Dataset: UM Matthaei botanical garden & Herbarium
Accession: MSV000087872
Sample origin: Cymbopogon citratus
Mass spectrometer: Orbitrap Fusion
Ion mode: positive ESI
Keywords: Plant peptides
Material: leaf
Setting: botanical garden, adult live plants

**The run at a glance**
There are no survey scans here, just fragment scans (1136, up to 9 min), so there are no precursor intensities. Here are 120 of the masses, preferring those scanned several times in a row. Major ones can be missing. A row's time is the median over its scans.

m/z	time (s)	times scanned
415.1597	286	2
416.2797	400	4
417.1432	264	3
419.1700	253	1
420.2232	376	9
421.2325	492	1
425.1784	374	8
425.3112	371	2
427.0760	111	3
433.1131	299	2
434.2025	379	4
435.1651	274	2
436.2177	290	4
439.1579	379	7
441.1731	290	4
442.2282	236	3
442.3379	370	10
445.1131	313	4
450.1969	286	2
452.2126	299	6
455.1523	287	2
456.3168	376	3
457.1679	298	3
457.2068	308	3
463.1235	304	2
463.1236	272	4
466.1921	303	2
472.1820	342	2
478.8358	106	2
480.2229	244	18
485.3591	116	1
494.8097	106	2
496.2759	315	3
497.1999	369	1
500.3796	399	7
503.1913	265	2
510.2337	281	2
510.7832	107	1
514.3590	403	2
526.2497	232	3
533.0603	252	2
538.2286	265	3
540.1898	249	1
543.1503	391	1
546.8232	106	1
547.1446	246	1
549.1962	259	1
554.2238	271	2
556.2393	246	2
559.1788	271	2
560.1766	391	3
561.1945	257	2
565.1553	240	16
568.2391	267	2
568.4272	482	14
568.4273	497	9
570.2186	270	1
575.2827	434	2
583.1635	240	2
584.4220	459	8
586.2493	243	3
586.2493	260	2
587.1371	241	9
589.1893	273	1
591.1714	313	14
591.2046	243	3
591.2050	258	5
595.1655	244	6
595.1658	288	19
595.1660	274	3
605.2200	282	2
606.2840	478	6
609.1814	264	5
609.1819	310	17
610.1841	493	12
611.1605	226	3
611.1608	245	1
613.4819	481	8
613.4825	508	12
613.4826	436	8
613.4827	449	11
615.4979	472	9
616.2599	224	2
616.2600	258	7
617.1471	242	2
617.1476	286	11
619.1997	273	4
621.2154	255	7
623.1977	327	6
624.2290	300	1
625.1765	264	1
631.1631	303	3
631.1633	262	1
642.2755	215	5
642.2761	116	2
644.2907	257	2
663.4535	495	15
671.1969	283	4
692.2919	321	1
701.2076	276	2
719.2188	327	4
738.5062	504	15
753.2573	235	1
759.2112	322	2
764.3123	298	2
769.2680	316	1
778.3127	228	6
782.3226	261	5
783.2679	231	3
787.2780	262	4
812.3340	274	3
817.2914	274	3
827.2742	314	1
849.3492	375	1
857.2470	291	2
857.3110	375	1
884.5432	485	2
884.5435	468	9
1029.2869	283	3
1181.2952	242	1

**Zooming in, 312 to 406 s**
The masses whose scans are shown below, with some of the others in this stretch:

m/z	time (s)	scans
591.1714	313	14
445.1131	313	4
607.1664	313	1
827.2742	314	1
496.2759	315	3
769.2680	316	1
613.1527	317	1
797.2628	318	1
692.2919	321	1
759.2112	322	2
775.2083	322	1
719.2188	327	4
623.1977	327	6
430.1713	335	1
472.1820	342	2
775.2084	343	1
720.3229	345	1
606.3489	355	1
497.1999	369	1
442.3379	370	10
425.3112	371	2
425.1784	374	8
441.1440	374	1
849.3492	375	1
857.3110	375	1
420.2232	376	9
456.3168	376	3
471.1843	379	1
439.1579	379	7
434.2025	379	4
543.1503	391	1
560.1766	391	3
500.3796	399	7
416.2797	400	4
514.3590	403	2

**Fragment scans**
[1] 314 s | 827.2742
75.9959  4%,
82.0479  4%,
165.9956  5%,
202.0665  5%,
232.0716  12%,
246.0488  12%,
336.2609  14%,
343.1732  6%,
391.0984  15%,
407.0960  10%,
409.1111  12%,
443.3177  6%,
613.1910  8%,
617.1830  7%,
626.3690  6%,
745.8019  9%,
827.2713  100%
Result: C39H48NaO18+; most likely C39H48O18 as [M+Na]+. No structure assigned. (p = 0.89) Likely class: Lignan glycosides. This scan alone may not settle the call.

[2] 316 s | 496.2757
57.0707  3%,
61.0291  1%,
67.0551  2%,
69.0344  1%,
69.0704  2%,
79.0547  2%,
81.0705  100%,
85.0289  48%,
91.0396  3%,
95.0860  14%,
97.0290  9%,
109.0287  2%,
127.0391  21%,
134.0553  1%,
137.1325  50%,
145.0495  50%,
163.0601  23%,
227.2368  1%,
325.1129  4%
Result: Tentatively Jasminoside N, CC(C)=CCCC(C)=CCOC1OC(COC2OC(CO)C(O)C(O)C2O)C(O)C(O)C1O or a related isomer (C22H38O11, [M+NH4]+). (p = 0.51). Likely class: Prenol lipids.
Chance of each structure for C22H38O11 [M+NH4]+: Jasminoside N, CC(C)=CCCC(C)=CCOC1OC(COC2OC(CO)C(O)C(O)C2O)C(O)C(O)C1O: 0.12; C=CC(C)(CCC=C(C)C)OC1OC(CO)C(OC2OC(CO)C(O)C(O)C2O)C(O)C1O: 0.09; CC(C)=CCCC(C)=CCOC1OC(CO)C(OC2OC(CO)C(O)C(O)C2O)C(O)C1O: 0.06; C=CC(C)(CCC=C(C)C)OC1OC(COC2OC(CO)C(O)C(O)C2O)C(O)C(O)C1O (in silico): 0.03; not listed: 0.70

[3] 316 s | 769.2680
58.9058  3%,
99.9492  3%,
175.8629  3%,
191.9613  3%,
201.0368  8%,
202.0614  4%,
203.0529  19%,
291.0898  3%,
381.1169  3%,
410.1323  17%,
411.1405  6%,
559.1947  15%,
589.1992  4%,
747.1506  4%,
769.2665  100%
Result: C37H46NaO16+; most likely C37H46O16 as [M+Na]+. No structure assigned. (p = 0.91) Likely class: Lignan glycosides.

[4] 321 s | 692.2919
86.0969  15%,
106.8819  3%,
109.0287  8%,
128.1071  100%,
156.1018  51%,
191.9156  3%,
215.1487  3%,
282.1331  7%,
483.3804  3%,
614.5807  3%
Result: By mass alone: 128.1071 C7H14NO+, 109.0287 C6H5O2+, 86.0969 C5H12N+. Possible markers: 86.0969 (leucine or isoleucine immonium). Ranked ion formulas (unconfirmed): C34H46NO14+ 0.60. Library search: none.

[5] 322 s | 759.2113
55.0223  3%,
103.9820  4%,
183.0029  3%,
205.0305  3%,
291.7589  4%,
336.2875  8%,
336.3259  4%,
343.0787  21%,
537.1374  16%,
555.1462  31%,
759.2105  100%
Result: C34H40NaO18+; most likely C34H40O18 as [M+Na]+. No structure assigned. Another ion of the same compound would help confirm this. (p = 0.86)

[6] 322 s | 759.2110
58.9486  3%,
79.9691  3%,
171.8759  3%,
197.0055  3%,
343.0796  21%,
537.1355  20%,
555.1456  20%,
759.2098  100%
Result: Ion formula C34H40NaO18+; adduct and structure open. (p = 0.99).
Chance of each structure for C34H40O18 [M+Na]+: COc1cc(C=CC(=O)OCC2OC(CO)(OC3OC(COC(C)=O)C(O)C(O)C3O)C(OC(=O)C=Cc3ccc(O)c(OC)c3)C2O)ccc1O: 0.05; Smilaside b, COc1cc(C=CC(=O)OCC2OC(CO)(OC3OC(CO)C(O)C(O)C3OC(C)=O)C(OC(=O)C=Cc3ccc(O)c(OC)c3)C2O)ccc1O: 0.05; COc1cc(C2C3C(=O)OCC4(OC5OC(COC(C)=O)C(O)C(O)C5O)OC(CO)C(O)C4OC(=O)C3C2c2ccc(O)c(OC)c2)ccc1O: 0.03; COc1cc(C=CC(=O)OCC2(OC3OC(CO)C(O)C(O)C3OC(C)=O)OC(CO)C(O)C2OC(=O)C=Cc2ccc(O)c(OC)c2)ccc1O: 0.03; not listed: 0.84

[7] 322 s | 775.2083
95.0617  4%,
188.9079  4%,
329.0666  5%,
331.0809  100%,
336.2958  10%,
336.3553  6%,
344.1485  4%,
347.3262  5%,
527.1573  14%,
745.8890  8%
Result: [M+H]+ of C36H38O19; probably COc1cc(C(O)C(CO)Oc2c(OC)cc(-c3cc(=O)c4c(O)cc(OC5OC(COC(=O)CC(=O)O)C(O)C(O)C5O)cc4o3)cc2OC)ccc1O or a near isomer. (p = 0.82).
Chance of each structure for C36H38O19 [M+H]+: COc1cc(C(O)C(CO)Oc2c(OC)cc(-c3cc(=O)c4c(O)cc(OC5OC(COC(=O)CC(=O)O)C(O)C(O)C5O)cc4o3)cc2OC)ccc1O: 0.46; not listed: 0.54

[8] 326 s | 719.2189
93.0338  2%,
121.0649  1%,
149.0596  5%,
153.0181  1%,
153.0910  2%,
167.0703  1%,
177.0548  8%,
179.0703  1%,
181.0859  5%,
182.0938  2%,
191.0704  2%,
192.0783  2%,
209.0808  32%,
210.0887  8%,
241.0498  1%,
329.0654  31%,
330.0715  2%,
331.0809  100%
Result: Ion formula probably C34H39O17+. (p = 0.83)

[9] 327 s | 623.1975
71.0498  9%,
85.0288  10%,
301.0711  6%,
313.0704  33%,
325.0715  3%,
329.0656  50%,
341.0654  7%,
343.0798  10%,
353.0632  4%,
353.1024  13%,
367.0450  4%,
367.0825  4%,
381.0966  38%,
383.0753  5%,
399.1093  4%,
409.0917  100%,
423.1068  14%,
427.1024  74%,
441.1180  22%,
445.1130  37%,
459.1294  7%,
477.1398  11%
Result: Neutral losses: C6H10O4 to 477.1398. C29H35O15+; most likely C29H34O15 as [M+H]+. No structure assigned. (p = 0.95) Likely class: Flavonoids.

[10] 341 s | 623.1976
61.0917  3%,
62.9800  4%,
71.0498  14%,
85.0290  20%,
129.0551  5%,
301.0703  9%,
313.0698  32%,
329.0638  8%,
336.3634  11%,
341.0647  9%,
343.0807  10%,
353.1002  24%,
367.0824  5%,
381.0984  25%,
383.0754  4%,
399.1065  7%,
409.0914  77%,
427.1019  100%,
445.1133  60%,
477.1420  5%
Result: C29H35O15+; most likely C29H34O15 as [M+H]+. No structure assigned. (p = 0.94) Likely class: Flavonoids.

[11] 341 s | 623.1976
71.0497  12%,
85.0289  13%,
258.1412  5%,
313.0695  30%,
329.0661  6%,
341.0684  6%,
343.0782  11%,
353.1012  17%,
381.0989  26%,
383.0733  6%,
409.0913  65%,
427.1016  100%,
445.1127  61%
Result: C29H35O15+; most likely C29H34O15 as [M+H]+. No structure assigned. (p = 0.94) Likely class: Flavonoids.

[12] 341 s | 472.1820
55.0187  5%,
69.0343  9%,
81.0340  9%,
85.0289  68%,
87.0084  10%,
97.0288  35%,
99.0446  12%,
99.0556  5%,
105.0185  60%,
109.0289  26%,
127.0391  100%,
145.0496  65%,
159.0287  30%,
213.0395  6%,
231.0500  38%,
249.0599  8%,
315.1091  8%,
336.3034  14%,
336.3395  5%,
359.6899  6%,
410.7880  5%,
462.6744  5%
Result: C21H30NO11+; most likely C21H26O11 as [M+NH4]+. No structure assigned. (p = 0.98)

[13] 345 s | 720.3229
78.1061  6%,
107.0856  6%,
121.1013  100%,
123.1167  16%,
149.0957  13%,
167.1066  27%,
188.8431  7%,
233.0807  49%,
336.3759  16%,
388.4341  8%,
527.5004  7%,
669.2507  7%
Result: By mass alone: 123.1167 C9H15+, 121.1013 C9H13+, 107.0856 C8H11+. Ranked ion formulas (unconfirmed): C36H50NO14+ 0.49. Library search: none.

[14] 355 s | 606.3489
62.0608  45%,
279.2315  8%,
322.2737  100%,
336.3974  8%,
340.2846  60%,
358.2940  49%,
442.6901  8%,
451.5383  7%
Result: Ion formula probably C29H52NO12+. This scan alone may not settle the call. (p = 0.68)

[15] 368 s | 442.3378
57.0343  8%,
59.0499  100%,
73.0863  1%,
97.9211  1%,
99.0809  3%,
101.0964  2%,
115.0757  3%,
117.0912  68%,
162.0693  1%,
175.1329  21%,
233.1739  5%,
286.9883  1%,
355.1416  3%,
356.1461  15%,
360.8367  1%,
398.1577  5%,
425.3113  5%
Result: Likely PPG (7), CC(O)COC(C)COC(C)COC(C)COC(C)COC(C)COC(C)CO (C21H44O8, [M+NH4]+). (p = 0.85). Likely class: Organooxygen compounds.
Chance of each structure for C21H44O8 [M+NH4]+: PPG (7), CC(O)COC(C)COC(C)COC(C)COC(C)COC(C)COC(C)CO: 0.85; CC(O)COCC(C)OCC(C)OCC(C)OCC(C)OCC(C)OCC(C)O: 0.03; not listed: 0.12

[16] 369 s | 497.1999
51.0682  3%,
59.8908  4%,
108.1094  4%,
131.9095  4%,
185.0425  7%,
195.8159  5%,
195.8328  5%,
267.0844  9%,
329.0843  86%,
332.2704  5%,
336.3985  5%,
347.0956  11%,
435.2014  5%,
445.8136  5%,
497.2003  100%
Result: Ion formula probably C22H34NaO11+. (p = 0.79)

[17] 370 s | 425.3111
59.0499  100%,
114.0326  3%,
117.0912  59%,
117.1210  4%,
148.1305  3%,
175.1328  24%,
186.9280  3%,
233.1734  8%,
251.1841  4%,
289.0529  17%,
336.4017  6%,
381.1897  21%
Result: Elutes with scan 15, and the two masses fit one molecule, C21H44O8, as [M+NH4]+ there and [M+H]+ here. Likely PPG (7), CC(O)COC(C)COC(C)COC(C)COC(C)COC(C)COC(C)CO (C21H44O8, [M+H]+). This scan alone may not settle the call. (p = 0.77).
Chance of each structure for C21H44O8 [M+H]+: PPG (7), CC(O)COC(C)COC(C)COC(C)COC(C)COC(C)COC(C)CO: 0.77; CC(O)COCC(C)OCC(C)OCC(C)OCC(C)OCC(C)OCC(C)O: 0.09; not listed: 0.14

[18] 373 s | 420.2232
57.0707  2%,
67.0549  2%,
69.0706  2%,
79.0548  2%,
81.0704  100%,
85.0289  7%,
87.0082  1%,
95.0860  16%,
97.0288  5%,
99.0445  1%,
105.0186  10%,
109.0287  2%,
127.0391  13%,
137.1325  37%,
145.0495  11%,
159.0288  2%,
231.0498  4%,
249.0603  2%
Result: C19H34NO9+; most likely C19H30O9 as [M+NH4]+. No structure assigned. (p = 0.98).
Chance of each structure for C19H30O9 [M+NH4]+: C=CC(C)(CCC=C(C)C)OC1OC(COC(=O)CC(=O)O)C(O)C(O)C1O: 0.44; CC(C)=CCCC(C)=CCOC1OC(COC(=O)CC(=O)O)C(O)C(O)C1O: 0.33; not listed: 0.23

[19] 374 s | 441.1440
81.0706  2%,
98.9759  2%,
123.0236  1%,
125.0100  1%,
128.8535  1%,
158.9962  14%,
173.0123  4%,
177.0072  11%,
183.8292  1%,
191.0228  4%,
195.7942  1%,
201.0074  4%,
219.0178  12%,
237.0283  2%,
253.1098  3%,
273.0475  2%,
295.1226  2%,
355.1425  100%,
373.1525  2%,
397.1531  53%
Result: Neutral losses: CO2 to 397.1531, C3H2O3 to 355.1425. Ranked ion formulas (unconfirmed): C18H25N4O7S+ 0.19. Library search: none.

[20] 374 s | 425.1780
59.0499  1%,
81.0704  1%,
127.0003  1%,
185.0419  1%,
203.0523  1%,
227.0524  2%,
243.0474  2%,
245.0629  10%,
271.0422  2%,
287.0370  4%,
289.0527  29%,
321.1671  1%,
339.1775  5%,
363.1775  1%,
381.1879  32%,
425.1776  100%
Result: Appears at about the same time as scan 18, and together they fit one molecule, C19H30O9, as [M+NH4]+ there and [M+Na]+ here. Neutral losses: CO2 to 381.1879, C3H2O3 to 339.1775. Tentatively C=CC(C)(CCC=C(C)C)OC1OC(COC(=O)CC(=O)O)C(O)C(O)C1O or a related isomer (C19H30O9, [M+Na]+). (p = 0.51).
Chance of each structure for C19H30O9 [M+Na]+: C=CC(C)(CCC=C(C)C)OC1OC(COC(=O)CC(=O)O)C(O)C(O)C1O: 0.40; CC(C)=CCCC(C)=CCOC1OC(COC(=O)CC(=O)O)C(O)C(O)C1O: 0.19; not listed: 0.41

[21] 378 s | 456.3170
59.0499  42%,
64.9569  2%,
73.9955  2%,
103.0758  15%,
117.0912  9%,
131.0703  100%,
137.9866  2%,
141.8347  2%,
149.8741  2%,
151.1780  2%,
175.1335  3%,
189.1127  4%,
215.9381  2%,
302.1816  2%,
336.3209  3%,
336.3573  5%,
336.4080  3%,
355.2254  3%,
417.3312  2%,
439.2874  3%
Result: C21H46NO9+; most likely C21H42O9 as [M+NH4]+. No structure assigned. (p = 0.98).
Chance of each structure for C21H42O9 [M+NH4]+: CC(O)COC(C)COC(C)COC(C)COC(C)COC(C)COC(C)C(=O)O (in silico): 0.15; CC(O)COC(C)COC(C)COC(C)COC(C)COC(C)COCCC(=O)O: 0.05; not listed: 0.80

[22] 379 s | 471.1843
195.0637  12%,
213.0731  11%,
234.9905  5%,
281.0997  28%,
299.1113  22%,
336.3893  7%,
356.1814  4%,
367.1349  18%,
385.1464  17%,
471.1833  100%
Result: Likely CC(O)CC(=O)OC(C)CC(=O)OC(C)CC(=O)OC(C)CC(=O)OC(C)CC(=O)O (C20H32O11, [M+Na]+). (p = 0.78). Likely class: Carboxylic acids and derivatives.
Chance of each structure for C20H32O11 [M+Na]+: CC(O)CC(=O)OC(C)CC(=O)OC(C)CC(=O)OC(C)CC(=O)OC(C)CC(=O)O: 0.78; not listed: 0.22

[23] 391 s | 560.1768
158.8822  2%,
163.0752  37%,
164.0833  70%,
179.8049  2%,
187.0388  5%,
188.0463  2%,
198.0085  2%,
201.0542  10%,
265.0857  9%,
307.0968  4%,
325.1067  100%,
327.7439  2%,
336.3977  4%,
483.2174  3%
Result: Ranked ion formulas (unconfirmed): C27H30NO12+ 0.85. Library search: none.

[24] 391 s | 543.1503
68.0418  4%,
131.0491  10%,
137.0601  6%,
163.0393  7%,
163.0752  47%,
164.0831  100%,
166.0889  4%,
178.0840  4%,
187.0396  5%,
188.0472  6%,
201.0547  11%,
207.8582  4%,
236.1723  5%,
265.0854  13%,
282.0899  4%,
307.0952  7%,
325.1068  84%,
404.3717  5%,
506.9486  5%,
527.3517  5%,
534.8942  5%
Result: Ion formula C27H27O12+; adduct and structure open. This scan alone may not settle the call. (p = 0.92)

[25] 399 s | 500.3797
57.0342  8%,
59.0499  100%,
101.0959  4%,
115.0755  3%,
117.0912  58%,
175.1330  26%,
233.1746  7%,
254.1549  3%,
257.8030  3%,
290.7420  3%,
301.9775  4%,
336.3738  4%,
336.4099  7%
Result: Likely PPG (8), CC(O)COC(C)COC(C)COC(C)COC(C)COC(C)COC(C)COC(C)CO (C24H50O9, [M+NH4]+). (p = 0.72). Likely class: Organooxygen compounds.
Chance of each structure for C24H50O9 [M+NH4]+: PPG (8), CC(O)COC(C)COC(C)COC(C)COC(C)COC(C)COC(C)COC(C)CO: 0.72; CC(O)COC(C)COC(C)COC(C)COCC(C)OCC(C)OCC(C)OCC(C)O: 0.06; not listed: 0.22

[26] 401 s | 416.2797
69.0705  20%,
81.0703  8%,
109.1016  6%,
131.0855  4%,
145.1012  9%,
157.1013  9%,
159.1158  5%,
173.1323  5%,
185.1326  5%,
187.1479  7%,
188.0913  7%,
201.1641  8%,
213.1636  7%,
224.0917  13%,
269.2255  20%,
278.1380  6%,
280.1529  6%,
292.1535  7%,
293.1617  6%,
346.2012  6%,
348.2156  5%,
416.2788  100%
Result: Tentatively CC(C=CC1=C(C)CCCC1(C)C)=CC=CC(C)=CCNC(CCC(=O)O)C(=O)O (C25H37NO4, [M+H]+). (p = 0.65). Likely class: Prenol lipids.
Chance of each structure for C25H37NO4 [M+H]+: CC(C=CC1=C(C)CCCC1(C)C)=CC=CC(C)=CCNC(CCC(=O)O)C(=O)O: 0.65; not listed: 0.35

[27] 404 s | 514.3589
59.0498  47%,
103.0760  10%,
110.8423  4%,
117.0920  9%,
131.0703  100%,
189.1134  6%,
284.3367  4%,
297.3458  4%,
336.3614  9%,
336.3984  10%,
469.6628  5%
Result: C24H52NO10+; most likely C24H48O10 as [M+NH4]+. No structure assigned. (p = 0.97).
Chance of each structure for C24H48O10 [M+NH4]+: CC(O)COC(C)COC(C)COC(C)COC(C)COC(C)COC(C)COC(C)C(=O)O (in silico): 0.16; CC(O)COC(C)COC(C)COC(C)C(=O)OC(C)COC(C)COC(C)COC(C)CO: 0.08; CC(O)COC(C)COC(C)COC(C)COC(C)COC(C)COC(C)COCCC(=O)O: 0.04; not listed: 0.72

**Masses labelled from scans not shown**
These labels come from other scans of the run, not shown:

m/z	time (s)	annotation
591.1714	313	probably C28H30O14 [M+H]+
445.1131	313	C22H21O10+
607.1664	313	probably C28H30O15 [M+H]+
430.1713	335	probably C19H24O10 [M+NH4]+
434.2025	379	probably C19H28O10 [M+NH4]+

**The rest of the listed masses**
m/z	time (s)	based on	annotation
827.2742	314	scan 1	probably C39H48O18 [M+Na]+
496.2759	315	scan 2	tentatively Jasminoside N or an isomer, C22H38O11 [M+NH4]+
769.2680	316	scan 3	probably C37H46O16 [M+Na]+
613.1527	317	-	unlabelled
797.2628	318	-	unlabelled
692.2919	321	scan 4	unlabelled
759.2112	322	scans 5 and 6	probably C34H40O18 [M+Na]+
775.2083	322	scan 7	likely COc1cc(C(O)C(CO)Oc2c(OC)cc(-c3cc(=O)c4c(O)cc(OC5OC(COC(=O)CC(=O)O)C(O)C(O)C5O)cc4o3)cc2OC)ccc1O or an isomer, C36H38O19 [M+H]+
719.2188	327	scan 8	tentatively C34H39O17+
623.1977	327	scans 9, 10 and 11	probably C29H34O15 [M+H]+
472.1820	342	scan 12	probably C21H26O11 [M+NH4]+
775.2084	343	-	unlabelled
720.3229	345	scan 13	unlabelled
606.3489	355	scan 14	tentatively C29H52NO12+
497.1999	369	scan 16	tentatively C22H34NaO11+
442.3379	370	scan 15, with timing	probably [M+NH4]+ of the molecule that gives 425.3112 (likely PPG (7)), usually a lab contaminant
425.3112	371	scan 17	likely PPG (7), C21H44O8 [M+H]+, usually a lab contaminant
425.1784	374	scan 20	tentatively C=CC(C)(CCC=C(C)C)OC1OC(COC(=O)CC(=O)O)C(O)C(O)C1O or an isomer, C19H30O9 [M+Na]+
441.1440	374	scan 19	unlabelled
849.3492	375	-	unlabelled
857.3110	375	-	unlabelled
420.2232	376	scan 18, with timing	probably [M+NH4]+ of the molecule that gives 425.1784 (C19H30O9)
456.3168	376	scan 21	probably C21H42O9 [M+NH4]+
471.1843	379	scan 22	likely CC(O)CC(=O)OC(C)CC(=O)OC(C)CC(=O)OC(C)CC(=O)OC(C)CC(=O)O, C20H32O11 [M+Na]+
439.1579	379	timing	probably [M+Na]+ of the molecule that gives 434.2025 (C19H28O10)
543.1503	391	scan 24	probably C27H27O12+
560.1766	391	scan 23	unlabelled
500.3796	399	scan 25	likely PPG (8), C24H50O9 [M+NH4]+, usually a lab contaminant
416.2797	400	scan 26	tentatively CC(C=CC1=C(C)CCCC1(C)C)=CC=CC(C)=CCNC(CCC(=O)O)C(=O)O, C25H37NO4 [M+H]+
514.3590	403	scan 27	probably C24H48O10 [M+NH4]+

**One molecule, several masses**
- At 371 s, 2 masses probably come from one molecule, likely PPG (7) (C21H44O8), usually a lab contaminant: 425.3112 [M+H]+ and 442.3379 [M+NH4]+.
- At 374 s, 2 masses probably come from one molecule, tentatively C=CC(C)(CCC=C(C)C)OC1OC(COC(=O)CC(=O)O)C(O)C(O)C1O or an isomer (C19H30O9): 425.1784 [M+Na]+ and 420.2232 [M+NH4]+.
- At 379 s, 2 masses probably come from one molecule, C19H28O10: 434.2025 [M+NH4]+ and 439.1579 [M+Na]+.